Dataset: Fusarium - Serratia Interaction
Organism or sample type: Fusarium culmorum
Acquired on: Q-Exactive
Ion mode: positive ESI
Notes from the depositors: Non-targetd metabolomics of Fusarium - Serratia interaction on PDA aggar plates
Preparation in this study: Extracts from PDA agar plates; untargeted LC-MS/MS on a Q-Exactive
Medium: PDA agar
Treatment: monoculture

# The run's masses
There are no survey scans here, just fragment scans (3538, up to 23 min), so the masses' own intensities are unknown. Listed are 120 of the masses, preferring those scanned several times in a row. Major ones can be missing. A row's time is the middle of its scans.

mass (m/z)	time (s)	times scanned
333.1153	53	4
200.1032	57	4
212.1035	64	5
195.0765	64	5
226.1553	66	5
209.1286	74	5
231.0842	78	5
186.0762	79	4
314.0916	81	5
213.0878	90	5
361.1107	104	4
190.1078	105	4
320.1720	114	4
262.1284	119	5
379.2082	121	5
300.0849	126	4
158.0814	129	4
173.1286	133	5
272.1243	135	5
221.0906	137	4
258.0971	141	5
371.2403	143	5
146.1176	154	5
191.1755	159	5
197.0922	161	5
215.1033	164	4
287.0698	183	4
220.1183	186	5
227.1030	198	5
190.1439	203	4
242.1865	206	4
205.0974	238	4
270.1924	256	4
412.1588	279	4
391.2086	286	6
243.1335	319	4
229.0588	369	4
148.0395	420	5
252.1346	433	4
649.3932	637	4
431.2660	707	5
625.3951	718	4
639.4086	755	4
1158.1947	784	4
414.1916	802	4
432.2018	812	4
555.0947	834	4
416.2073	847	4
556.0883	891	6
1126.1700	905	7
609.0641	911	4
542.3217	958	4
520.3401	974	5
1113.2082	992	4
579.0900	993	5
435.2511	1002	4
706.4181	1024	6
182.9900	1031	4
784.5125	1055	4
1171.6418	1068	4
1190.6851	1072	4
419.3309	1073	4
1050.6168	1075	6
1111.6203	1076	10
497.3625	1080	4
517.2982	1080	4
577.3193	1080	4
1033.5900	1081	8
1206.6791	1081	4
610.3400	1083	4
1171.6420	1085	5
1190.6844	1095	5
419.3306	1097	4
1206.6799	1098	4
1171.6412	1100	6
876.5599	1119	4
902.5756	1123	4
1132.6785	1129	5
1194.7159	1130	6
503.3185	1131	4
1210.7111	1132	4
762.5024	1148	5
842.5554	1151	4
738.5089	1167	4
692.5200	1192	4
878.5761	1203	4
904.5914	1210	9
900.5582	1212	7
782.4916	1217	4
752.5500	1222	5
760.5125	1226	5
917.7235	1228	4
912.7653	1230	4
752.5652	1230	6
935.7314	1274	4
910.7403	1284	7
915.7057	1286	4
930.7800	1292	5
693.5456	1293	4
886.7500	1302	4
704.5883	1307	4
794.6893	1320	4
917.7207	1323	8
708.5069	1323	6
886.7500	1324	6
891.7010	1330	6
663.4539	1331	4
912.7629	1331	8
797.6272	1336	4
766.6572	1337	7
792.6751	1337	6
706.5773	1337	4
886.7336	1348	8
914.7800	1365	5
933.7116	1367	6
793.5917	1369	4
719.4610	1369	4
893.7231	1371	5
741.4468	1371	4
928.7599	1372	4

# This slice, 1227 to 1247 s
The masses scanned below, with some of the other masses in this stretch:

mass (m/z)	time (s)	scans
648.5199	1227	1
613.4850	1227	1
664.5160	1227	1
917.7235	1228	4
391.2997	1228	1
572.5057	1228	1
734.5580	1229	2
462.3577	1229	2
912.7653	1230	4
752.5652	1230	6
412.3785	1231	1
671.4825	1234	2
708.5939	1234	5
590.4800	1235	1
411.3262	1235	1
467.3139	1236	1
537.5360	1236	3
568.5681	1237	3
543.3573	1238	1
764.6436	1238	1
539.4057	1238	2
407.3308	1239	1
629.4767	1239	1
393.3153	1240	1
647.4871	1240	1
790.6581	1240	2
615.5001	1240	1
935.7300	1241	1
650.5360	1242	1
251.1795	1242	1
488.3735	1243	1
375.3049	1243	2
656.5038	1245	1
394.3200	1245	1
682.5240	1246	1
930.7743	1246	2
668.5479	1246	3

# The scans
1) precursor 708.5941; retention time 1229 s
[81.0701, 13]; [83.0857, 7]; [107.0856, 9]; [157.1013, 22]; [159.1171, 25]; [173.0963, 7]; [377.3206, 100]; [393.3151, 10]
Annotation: Likely formula C46H74O4 ([M+NH4]+, ion C46H78NO4+). Confidence 0.98. Class: Steroids and steroid derivatives.
Structure candidates for C46H74O4 [M+NH4]+, most likely first: CCCCCC=CCC=CCCCCCCCC(=O)OC1CCC2(C)C3CCC4(C)C(C(C)C=CC(C)C(C)C)CCC4C34C=CC2(C1)OO4 (0.24) | Erinarol C, CCC=CCC=CCC=CCCCCCCCC(=O)OC1C=C2C3CCC(C(C)C=CC(C)C(C)C)C3(C)CCC2C2(C)CCC(O)CC12O (0.04) | other (0.72)
Peak formulas, by exact mass: 81.0701 C6H9+ | 83.0857 C6H11+ | 107.0856 C8H11+ | 157.1013 C12H13+ | 159.1171 C12H15+ | 173.0963 C12H13O+ | 377.3206 C28H41+ | 393.3151 C28H41O+

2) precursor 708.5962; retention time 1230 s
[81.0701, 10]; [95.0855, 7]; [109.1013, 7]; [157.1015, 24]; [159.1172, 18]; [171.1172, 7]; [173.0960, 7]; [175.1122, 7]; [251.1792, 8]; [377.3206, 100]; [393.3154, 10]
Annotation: Likely formula C46H74O4 ([M+NH4]+, ion C46H78NO4+). Confidence 0.97. Class: Steroids and steroid derivatives.
Structure candidates for C46H74O4 [M+NH4]+, most likely first: CCCCCC=CCC=CCCCCCCCC(=O)OC1CCC2(C)C3CCC4(C)C(C(C)C=CC(C)C(C)C)CCC4C34C=CC2(C1)OO4 (0.24) | Erinarol C, CCC=CCC=CCC=CCCCCCCCC(=O)OC1C=C2C3CCC(C(C)C=CC(C)C(C)C)C3(C)CCC2C2(C)CCC(O)CC12O (0.04) | other (0.72)
Peak formulas, by exact mass: 81.0701 C6H9+ | 95.0855 C7H11+ | 109.1013 C8H13+ | 157.1015 C12H13+ | 159.1172 C12H15+ | 171.1172 C13H15+ | 173.0960 C12H13O+ | 175.1122 C12H15O+ | 251.1792 C19H23+ | 377.3206 C28H41+ | 393.3154 C28H41O+

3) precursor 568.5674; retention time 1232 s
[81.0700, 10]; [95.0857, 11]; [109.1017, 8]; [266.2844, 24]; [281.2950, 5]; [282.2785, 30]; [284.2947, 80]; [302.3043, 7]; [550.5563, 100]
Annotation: Lipid Cer 36:0;O2 (C36H73NO3, [M+H]+), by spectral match. Only the total of carbons and double bonds is known. (ceramide).
Peak formulas, by exact mass: 95.0857 C7H11+ | 109.1017 C8H13+ | 266.2844 C18H36N+ | 284.2947 C18H38NO+ | 302.3043 C18H40NO2+ | 550.5563 C36H72NO2+ loss of H2O

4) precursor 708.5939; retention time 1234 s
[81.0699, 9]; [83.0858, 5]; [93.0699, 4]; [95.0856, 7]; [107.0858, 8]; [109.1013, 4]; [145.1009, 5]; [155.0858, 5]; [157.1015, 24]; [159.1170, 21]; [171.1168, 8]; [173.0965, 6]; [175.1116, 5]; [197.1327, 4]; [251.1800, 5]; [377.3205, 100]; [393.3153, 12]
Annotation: Likely formula C46H74O4 ([M+NH4]+, ion C46H78NO4+). Confidence 0.98. Class: Steroids and steroid derivatives.
Structure candidates for C46H74O4 [M+NH4]+, most likely first: CCCCCC=CCC=CCCCCCCCC(=O)OC1CCC2(C)C3CCC4(C)C(C(C)C=CC(C)C(C)C)CCC4C34C=CC2(C1)OO4 (0.24) | Erinarol C, CCC=CCC=CCC=CCCCCCCCC(=O)OC1C=C2C3CCC(C(C)C=CC(C)C(C)C)C3(C)CCC2C2(C)CCC(O)CC12O (0.04) | other (0.72)
Peak formulas, by exact mass: 81.0699 C6H9+ | 83.0858 C6H11+ | 93.0699 C7H9+ | 95.0856 C7H11+ | 107.0858 C8H11+ | 109.1013 C8H13+ | 145.1009 C11H13+ | 155.0858 C12H11+ | 157.1015 C12H13+ | 159.1170 C12H15+ | 171.1168 C13H15+ | 173.0965 C12H13O+ | 175.1116 C12H15O+ | 197.1327 C15H17+ | 251.1800 C19H23+ | 377.3205 C28H41+ | 393.3153 C28H41O+

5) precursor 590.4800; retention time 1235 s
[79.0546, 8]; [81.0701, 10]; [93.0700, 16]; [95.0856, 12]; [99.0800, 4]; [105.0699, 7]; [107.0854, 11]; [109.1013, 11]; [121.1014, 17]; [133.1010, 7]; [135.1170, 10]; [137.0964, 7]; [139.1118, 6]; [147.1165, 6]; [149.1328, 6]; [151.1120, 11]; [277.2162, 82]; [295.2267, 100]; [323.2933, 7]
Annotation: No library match. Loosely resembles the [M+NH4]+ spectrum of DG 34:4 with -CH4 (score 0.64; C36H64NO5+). Ranked ion formulas (unconfirmed): C36H64NO5+ 0.64. The first would be C36H60O5 as [M+NH4]+. Under C36H64NO5+: peaks explained: 323.2933 C21H39O2+, 295.2267 C18H31O3+, 277.2162 C18H29O2+, 151.1120 C10H15O+, 149.1328 C11H17+, 147.1165 C11H15+, 139.1118 C9H15O+, 137.0964 C9H13O+, 135.1170 C10H15+, 133.1010 C10H13+, 121.1014 C9H13+, 109.1013 C8H13+, 107.0854 C8H11+, 105.0699 C8H9+, 99.0800 C6H11O+, 95.0856 C7H11+, 93.0700 C7H9+, 81.0701 C6H9+, 79.0546 C6H7+.

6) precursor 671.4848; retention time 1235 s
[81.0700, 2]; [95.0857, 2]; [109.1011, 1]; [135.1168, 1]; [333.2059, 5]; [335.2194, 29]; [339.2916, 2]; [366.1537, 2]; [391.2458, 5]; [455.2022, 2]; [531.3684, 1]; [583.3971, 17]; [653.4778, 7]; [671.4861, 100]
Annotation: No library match. No formula scored well. Low-mass fragments fit 95.0857 C7H11+, 81.0700 C6H9+.

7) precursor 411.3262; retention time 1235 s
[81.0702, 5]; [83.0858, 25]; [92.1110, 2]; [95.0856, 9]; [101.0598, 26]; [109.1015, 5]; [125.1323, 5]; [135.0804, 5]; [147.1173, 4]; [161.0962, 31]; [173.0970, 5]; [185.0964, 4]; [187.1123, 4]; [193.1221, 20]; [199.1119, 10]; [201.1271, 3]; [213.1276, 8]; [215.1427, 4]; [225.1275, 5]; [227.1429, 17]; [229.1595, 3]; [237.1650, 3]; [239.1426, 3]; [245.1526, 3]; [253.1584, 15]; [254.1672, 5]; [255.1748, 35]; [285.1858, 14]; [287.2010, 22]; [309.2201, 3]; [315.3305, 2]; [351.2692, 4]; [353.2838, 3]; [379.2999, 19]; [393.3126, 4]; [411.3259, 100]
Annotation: The ion is C28H43O2+. Confidence 0.98.
Peak formulas, by exact mass: 81.0702 C6H9+ | 83.0858 C6H11+ | 95.0856 C7H11+ | 101.0598 C5H9O2+ | 109.1015 C8H13+ | 125.1323 C9H17+ | 135.0804 C9H11O+ | 147.1173 C11H15+ | 161.0962 C11H13O+ | 173.0970 C12H13O+ | 185.0964 C13H13O+ | 187.1123 C13H15O+ | 193.1221 C12H17O2+ | 199.1119 C14H15O+ | 201.1271 C14H17O+ | 213.1276 C15H17O+ | 215.1427 C15H19O+ | 225.1275 C16H17O+ | 227.1429 C16H19O+ | 229.1595 C16H21O+ | 237.1650 C18H21+ | 239.1426 C17H19O+ | 245.1526 C16H21O2+ | 253.1584 C18H21O+ | 254.1672 C18H22O+• | 255.1748 C18H23O+ | 285.1858 C19H25O2+ | 287.2010 C19H27O2+ | 309.2201 C22H29O+ | 351.2692 C25H35O+ loss of C3H8O | 353.2838 C25H37O+ loss of C3H6O | 379.2999 C27H39O+ loss of CH4O | 411.3259 C28H43O2+ precursor

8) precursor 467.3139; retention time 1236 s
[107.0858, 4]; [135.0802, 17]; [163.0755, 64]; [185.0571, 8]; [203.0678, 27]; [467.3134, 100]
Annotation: Likely formula C28H44O4 ([M+Na]+, ion C28H44NaO4+). Confidence 0.75.
Peak formulas, by exact mass: 107.0858 C8H11+ | 135.0802 C9H11O+ | 163.0755 C10H11O2+ | 185.0571 C10H10NaO2+ | 203.0678 C10H12NaO3+ | 467.3134 C28H44NaO4+ precursor

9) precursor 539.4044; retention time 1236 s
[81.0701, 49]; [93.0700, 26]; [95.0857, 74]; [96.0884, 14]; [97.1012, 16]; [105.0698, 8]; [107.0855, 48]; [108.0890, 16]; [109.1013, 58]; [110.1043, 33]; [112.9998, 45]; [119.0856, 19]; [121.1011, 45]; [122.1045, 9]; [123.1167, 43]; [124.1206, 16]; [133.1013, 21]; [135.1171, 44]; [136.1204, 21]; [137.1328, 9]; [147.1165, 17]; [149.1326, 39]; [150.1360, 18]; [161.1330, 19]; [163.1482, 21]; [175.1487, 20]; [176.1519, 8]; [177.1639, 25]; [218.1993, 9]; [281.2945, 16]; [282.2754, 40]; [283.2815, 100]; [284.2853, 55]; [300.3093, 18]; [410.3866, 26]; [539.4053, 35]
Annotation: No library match. No formula scored well. Low-mass fragments fit 163.1482 C12H19+, 161.1330 C12H17+, 149.1326 C11H17+, 147.1165 C11H15+, 137.1328 C10H17+, 135.1171 C10H15+, 133.1013 C10H13+, 123.1167 C9H15+, 121.1011 C9H13+, 119.0856 C9H11+, 109.1013 C8H13+, 107.0855 C8H11+, 105.0698 C8H9+, 97.1012 C7H13+, 95.0857 C7H11+, 93.0700 C7H9+, 81.0701 C6H9+.

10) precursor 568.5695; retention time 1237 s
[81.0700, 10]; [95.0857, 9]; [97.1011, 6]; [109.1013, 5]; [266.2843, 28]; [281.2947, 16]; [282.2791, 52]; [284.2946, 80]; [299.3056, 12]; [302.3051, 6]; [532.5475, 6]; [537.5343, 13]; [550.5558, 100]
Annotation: [M+H]+ of C36H73NO3. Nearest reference: Cer 36:0;O2; the fit is partial. Only the total of carbons and double bonds is known. Class: ceramide.
Peak formulas, by exact mass: 95.0857 C7H11+ | 97.1011 C7H13+ | 109.1013 C8H13+ | 266.2843 C18H36N+ | 284.2946 C18H38NO+ | 302.3051 C18H40NO2+ | 532.5475 C36H70NO+ loss of 2 H2O | 550.5558 C36H72NO2+ loss of H2O

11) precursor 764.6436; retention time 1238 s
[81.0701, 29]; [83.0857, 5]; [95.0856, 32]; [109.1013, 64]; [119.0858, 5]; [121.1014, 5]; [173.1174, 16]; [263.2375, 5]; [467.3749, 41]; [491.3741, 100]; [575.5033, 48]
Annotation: Tentative composition C46H86NO7+.
Peak formulas, by exact mass: 81.0701 C6H9+ | 83.0857 C6H11+ | 95.0856 C7H11+ | 109.1013 C8H13+ | 119.0858 C9H11+ | 121.1014 C9H13+ | 173.1174 C9H17O3+ | 263.2375 C18H31O+ | 467.3749 C28H51O5+ | 491.3741 C30H51O5+ | 575.5033 C37H67O4+

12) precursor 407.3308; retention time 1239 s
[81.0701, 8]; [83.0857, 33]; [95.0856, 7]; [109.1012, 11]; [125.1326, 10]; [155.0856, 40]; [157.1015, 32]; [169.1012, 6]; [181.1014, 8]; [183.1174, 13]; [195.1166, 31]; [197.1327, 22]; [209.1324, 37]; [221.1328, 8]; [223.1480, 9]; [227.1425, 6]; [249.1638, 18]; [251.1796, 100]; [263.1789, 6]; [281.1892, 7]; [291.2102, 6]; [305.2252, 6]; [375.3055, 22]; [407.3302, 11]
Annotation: The ion is C29H43O+. Confidence 1.00.
Structure candidates for C29H46O3 [M+H-2H2O]+, most likely first: COC1C=C2C(=CCC3(C)C2CCC3C(C)C=CC(C)C(C)C)C2(C)CCC(O)CC12O (0.13) | COC1C2=C3CCC(C(C)C=CC(C)C(C)C)C3(C)CCC2C2(C)CCC(O)CC23OC13 (0.04) | other (0.83)
Peak formulas, by exact mass: 81.0701 C6H9+ | 83.0857 C6H11+ | 95.0856 C7H11+ | 109.1012 C8H13+ | 125.1326 C9H17+ | 155.0856 C12H11+ | 157.1015 C12H13+ | 169.1012 C13H13+ | 181.1014 C14H13+ | 183.1174 C14H15+ | 195.1166 C15H15+ | 197.1327 C15H17+ | 209.1324 C16H17+ | 221.1328 C17H17+ | 223.1480 C17H19+ | 227.1425 C16H19O+ | 249.1638 C19H21+ | 251.1796 C19H23+ | 263.1789 C20H23+ | 281.1892 C20H25O+ | 291.2102 C22H27+ | 305.2252 C23H29+ | 375.3055 C28H39+ loss of CH4O | 407.3302 C29H43O+ precursor

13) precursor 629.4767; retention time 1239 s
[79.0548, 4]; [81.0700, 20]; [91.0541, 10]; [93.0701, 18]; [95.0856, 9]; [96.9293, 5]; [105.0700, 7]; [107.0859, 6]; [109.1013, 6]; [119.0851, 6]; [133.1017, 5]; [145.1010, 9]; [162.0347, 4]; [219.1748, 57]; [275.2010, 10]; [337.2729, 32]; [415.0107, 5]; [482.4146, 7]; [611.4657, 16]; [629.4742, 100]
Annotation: Tentative composition C39H65O6+.
Peak formulas, by exact mass: 79.0548 C6H7+ | 81.0700 C6H9+ | 91.0541 C7H7+ | 93.0701 C7H9+ | 95.0856 C7H11+ | 105.0700 C8H9+ | 107.0859 C8H11+ | 109.1013 C8H13+ | 119.0851 C9H11+ | 133.1017 C10H13+ | 145.1010 C11H13+ | 219.1748 C15H23O+ | 275.2010 C18H27O2+ | 337.2729 C21H37O3+ | 482.4146 C33H54O2+• | 611.4657 C39H63O5+ loss of H2O | 629.4742 C39H65O6+ precursor

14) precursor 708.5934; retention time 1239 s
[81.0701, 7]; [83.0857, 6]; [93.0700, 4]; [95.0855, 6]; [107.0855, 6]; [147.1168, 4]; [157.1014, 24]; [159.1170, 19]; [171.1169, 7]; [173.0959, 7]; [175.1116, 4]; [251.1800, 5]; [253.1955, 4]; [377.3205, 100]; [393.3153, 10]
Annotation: Likely formula C46H74O4 ([M+NH4]+, ion C46H78NO4+). Confidence 0.97. Class: Steroids and steroid derivatives.
Structure candidates for C46H74O4 [M+NH4]+, most likely first: CCCCCC=CCC=CCCCCCCCC(=O)OC1CCC2(C)C3CCC4(C)C(C(C)C=CC(C)C(C)C)CCC4C34C=CC2(C1)OO4 (0.24) | Erinarol C, CCC=CCC=CCC=CCCCCCCCC(=O)OC1C=C2C3CCC(C(C)C=CC(C)C(C)C)C3(C)CCC2C2(C)CCC(O)CC12O (0.04) | other (0.72)
Peak formulas, by exact mass: 81.0701 C6H9+ | 83.0857 C6H11+ | 93.0700 C7H9+ | 95.0855 C7H11+ | 107.0855 C8H11+ | 147.1168 C11H15+ | 157.1014 C12H13+ | 159.1170 C12H15+ | 171.1169 C13H15+ | 173.0959 C12H13O+ | 175.1116 C12H15O+ | 251.1800 C19H23+ | 253.1955 C19H25+ | 377.3205 C28H41+ | 393.3153 C28H41O+

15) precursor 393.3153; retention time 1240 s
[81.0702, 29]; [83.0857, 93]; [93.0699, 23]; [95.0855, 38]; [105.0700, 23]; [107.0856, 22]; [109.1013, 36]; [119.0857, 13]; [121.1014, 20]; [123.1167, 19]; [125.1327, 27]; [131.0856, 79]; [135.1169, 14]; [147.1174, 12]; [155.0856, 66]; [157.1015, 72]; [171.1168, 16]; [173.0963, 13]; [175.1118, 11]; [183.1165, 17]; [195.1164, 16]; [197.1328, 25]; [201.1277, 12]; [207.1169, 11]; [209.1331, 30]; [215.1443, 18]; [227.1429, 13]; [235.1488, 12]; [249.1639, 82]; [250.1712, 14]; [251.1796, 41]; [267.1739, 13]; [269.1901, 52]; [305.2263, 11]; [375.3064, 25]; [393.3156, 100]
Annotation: The ion is C28H41O+. Confidence 0.99.
Structure candidates for C28H44O3 [M+H-2H2O]+, most likely first: Ananstrep C, CC(C)C(C)C=CC(C)C1CCC2C3=C(CCC21C)C1(C)CCC(O)CC12OC2C3O (0.07) | CC(C)C(C)C=CC(C)C1CCC2C3=CC(O)C45CC(O)CCC4(C)C3(CCC21C)O5 (0.03) | other (0.90)
Peak formulas, by exact mass: 81.0702 C6H9+ | 83.0857 C6H11+ | 93.0699 C7H9+ | 95.0855 C7H11+ | 105.0700 C8H9+ | 107.0856 C8H11+ | 109.1013 C8H13+ | 119.0857 C9H11+ | 121.1014 C9H13+ | 123.1167 C9H15+ | 125.1327 C9H17+ | 131.0856 C10H11+ | 135.1169 C10H15+ | 147.1174 C11H15+ | 155.0856 C12H11+ | 157.1015 C12H13+ | 171.1168 C13H15+ | 173.0963 C12H13O+ | 175.1118 C12H15O+ | 183.1165 C14H15+ | 195.1164 C15H15+ | 197.1328 C15H17+ | 201.1277 C14H17O+ | 207.1169 C16H15+ | 209.1331 C16H17+ | 215.1443 C15H19O+ | 227.1429 C16H19O+ | 235.1488 C18H19+ | 249.1639 C19H21+ | 250.1712 C19H22+• | 251.1796 C19H23+ | 267.1739 C19H23O+ | 269.1901 C19H25O+ | 305.2263 C23H29+ loss of C5H12O | 375.3064 C28H39+ loss of H2O | 393.3156 C28H41O+ precursor

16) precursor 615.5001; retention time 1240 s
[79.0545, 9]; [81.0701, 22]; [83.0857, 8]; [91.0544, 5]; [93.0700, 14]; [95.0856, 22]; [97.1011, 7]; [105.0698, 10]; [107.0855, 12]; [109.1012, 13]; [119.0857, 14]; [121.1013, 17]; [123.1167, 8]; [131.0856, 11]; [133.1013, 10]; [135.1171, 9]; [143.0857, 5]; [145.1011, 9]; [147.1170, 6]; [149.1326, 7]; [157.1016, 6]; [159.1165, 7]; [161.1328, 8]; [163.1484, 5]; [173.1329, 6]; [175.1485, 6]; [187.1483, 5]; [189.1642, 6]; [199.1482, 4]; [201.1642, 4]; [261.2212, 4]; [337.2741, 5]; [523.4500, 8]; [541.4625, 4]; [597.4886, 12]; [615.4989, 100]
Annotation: The ion is C39H67O5+. Confidence 0.99. Class: Glycerolipids.
Peak formulas, by exact mass: 79.0545 C6H7+ | 81.0701 C6H9+ | 83.0857 C6H11+ | 91.0544 C7H7+ | 93.0700 C7H9+ | 95.0856 C7H11+ | 97.1011 C7H13+ | 105.0698 C8H9+ | 107.0855 C8H11+ | 109.1012 C8H13+ | 119.0857 C9H11+ | 121.1013 C9H13+ | 123.1167 C9H15+ | 131.0856 C10H11+ | 133.1013 C10H13+ | 135.1171 C10H15+ | 143.0857 C11H11+ | 145.1011 C11H13+ | 147.1170 C11H15+ | 149.1326 C11H17+ | 157.1016 C12H13+ | 159.1165 C12H15+ | 161.1328 C12H17+ | 163.1484 C12H19+ | 173.1329 C13H17+ | 175.1485 C13H19+ | 187.1483 C14H19+ | 189.1642 C14H21+ | 199.1482 C15H19+ | 201.1642 C15H21+ | 261.2212 C18H29O+ | 337.2741 C21H37O3+ | 523.4500 C36H59O2+ loss of C3H8O3 | 541.4625 C36H61O3+ loss of C3H6O2 | 597.4886 C39H65O4+ loss of H2O | 615.4989 C39H67O5+ precursor

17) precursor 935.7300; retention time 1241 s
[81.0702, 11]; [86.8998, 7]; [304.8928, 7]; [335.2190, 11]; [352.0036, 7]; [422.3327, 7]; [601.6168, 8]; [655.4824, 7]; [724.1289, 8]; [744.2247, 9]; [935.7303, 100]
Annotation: Tentative composition C57H100NaO8+. Another ion of the same compound would help confirm this.

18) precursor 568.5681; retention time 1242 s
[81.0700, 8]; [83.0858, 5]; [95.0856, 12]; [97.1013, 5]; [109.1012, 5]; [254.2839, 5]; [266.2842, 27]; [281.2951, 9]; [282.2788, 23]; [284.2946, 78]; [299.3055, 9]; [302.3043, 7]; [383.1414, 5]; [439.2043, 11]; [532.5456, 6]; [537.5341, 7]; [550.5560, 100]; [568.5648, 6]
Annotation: Tentative: Cer 36:0;O2 (C36H73NO3, [M+H]+). Only the total of carbons and double bonds is known. Compound class: ceramide.
Peak formulas, by exact mass: 95.0856 C7H11+ | 97.1013 C7H13+ | 109.1012 C8H13+ | 254.2839 C17H36N+ | 266.2842 C18H36N+ | 284.2946 C18H38NO+ | 302.3043 C18H40NO2+ | 532.5456 C36H70NO+ loss of 2 H2O | 550.5560 C36H72NO2+ loss of H2O | 568.5648 C36H74NO3+ precursor

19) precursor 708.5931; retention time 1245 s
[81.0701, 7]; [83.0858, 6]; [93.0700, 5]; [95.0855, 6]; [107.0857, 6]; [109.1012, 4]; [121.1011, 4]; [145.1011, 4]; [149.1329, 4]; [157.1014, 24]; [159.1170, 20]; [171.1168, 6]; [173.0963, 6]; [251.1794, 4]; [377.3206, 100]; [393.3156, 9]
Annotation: Likely formula C46H74O4 ([M+NH4]+, ion C46H78NO4+). Confidence 0.97. Class: Steroids and steroid derivatives.
Structure candidates for C46H74O4 [M+NH4]+, most likely first: CCCCCC=CCC=CCCCCCCCC(=O)OC1CCC2(C)C3CCC4(C)C(C(C)C=CC(C)C(C)C)CCC4C34C=CC2(C1)OO4 (0.24) | Erinarol C, CCC=CCC=CCC=CCCCCCCCC(=O)OC1C=C2C3CCC(C(C)C=CC(C)C(C)C)C3(C)CCC2C2(C)CCC(O)CC12O (0.04) | other (0.72)
Peak formulas, by exact mass: 81.0701 C6H9+ | 83.0858 C6H11+ | 93.0700 C7H9+ | 95.0855 C7H11+ | 107.0857 C8H11+ | 109.1012 C8H13+ | 121.1011 C9H13+ | 145.1011 C11H13+ | 149.1329 C11H17+ | 157.1014 C12H13+ | 159.1170 C12H15+ | 171.1168 C13H15+ | 173.0963 C12H13O+ | 251.1794 C19H23+ | 377.3206 C28H41+ | 393.3156 C28H41O+

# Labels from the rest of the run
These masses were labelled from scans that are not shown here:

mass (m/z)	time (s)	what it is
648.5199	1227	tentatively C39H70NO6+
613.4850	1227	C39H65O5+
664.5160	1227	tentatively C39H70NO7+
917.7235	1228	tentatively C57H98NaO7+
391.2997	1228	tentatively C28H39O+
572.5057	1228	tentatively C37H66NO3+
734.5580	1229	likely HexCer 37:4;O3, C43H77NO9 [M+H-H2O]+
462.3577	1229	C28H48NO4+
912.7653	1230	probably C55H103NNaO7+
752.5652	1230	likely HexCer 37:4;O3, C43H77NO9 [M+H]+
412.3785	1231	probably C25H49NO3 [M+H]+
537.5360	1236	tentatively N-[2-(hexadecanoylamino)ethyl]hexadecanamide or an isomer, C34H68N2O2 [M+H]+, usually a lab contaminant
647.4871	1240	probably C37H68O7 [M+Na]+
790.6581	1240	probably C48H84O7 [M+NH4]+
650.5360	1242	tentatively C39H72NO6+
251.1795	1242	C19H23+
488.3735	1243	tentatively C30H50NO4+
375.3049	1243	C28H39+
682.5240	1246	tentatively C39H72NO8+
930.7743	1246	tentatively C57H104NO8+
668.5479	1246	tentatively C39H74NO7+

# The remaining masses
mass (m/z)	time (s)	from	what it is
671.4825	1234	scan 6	unlabelled
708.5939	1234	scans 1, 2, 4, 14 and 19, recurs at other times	probably C46H74O4 [M+NH4]+ (perhaps background, or a peak's tail)
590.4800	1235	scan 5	unlabelled
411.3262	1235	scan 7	C28H43O2+
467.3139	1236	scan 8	probably C28H44O4 [M+Na]+
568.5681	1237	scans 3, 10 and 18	putatively Cer 36:0;O2, C36H73NO3 [M+H]+
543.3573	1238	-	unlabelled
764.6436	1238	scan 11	tentatively C46H86NO7+
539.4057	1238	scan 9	unlabelled
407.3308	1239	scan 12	C29H43O+
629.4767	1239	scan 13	tentatively C39H65O6+
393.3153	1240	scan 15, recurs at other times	C28H41O+ (perhaps background, or a peak's tail)
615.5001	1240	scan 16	C39H67O5+
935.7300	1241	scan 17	tentatively C57H100NaO8+
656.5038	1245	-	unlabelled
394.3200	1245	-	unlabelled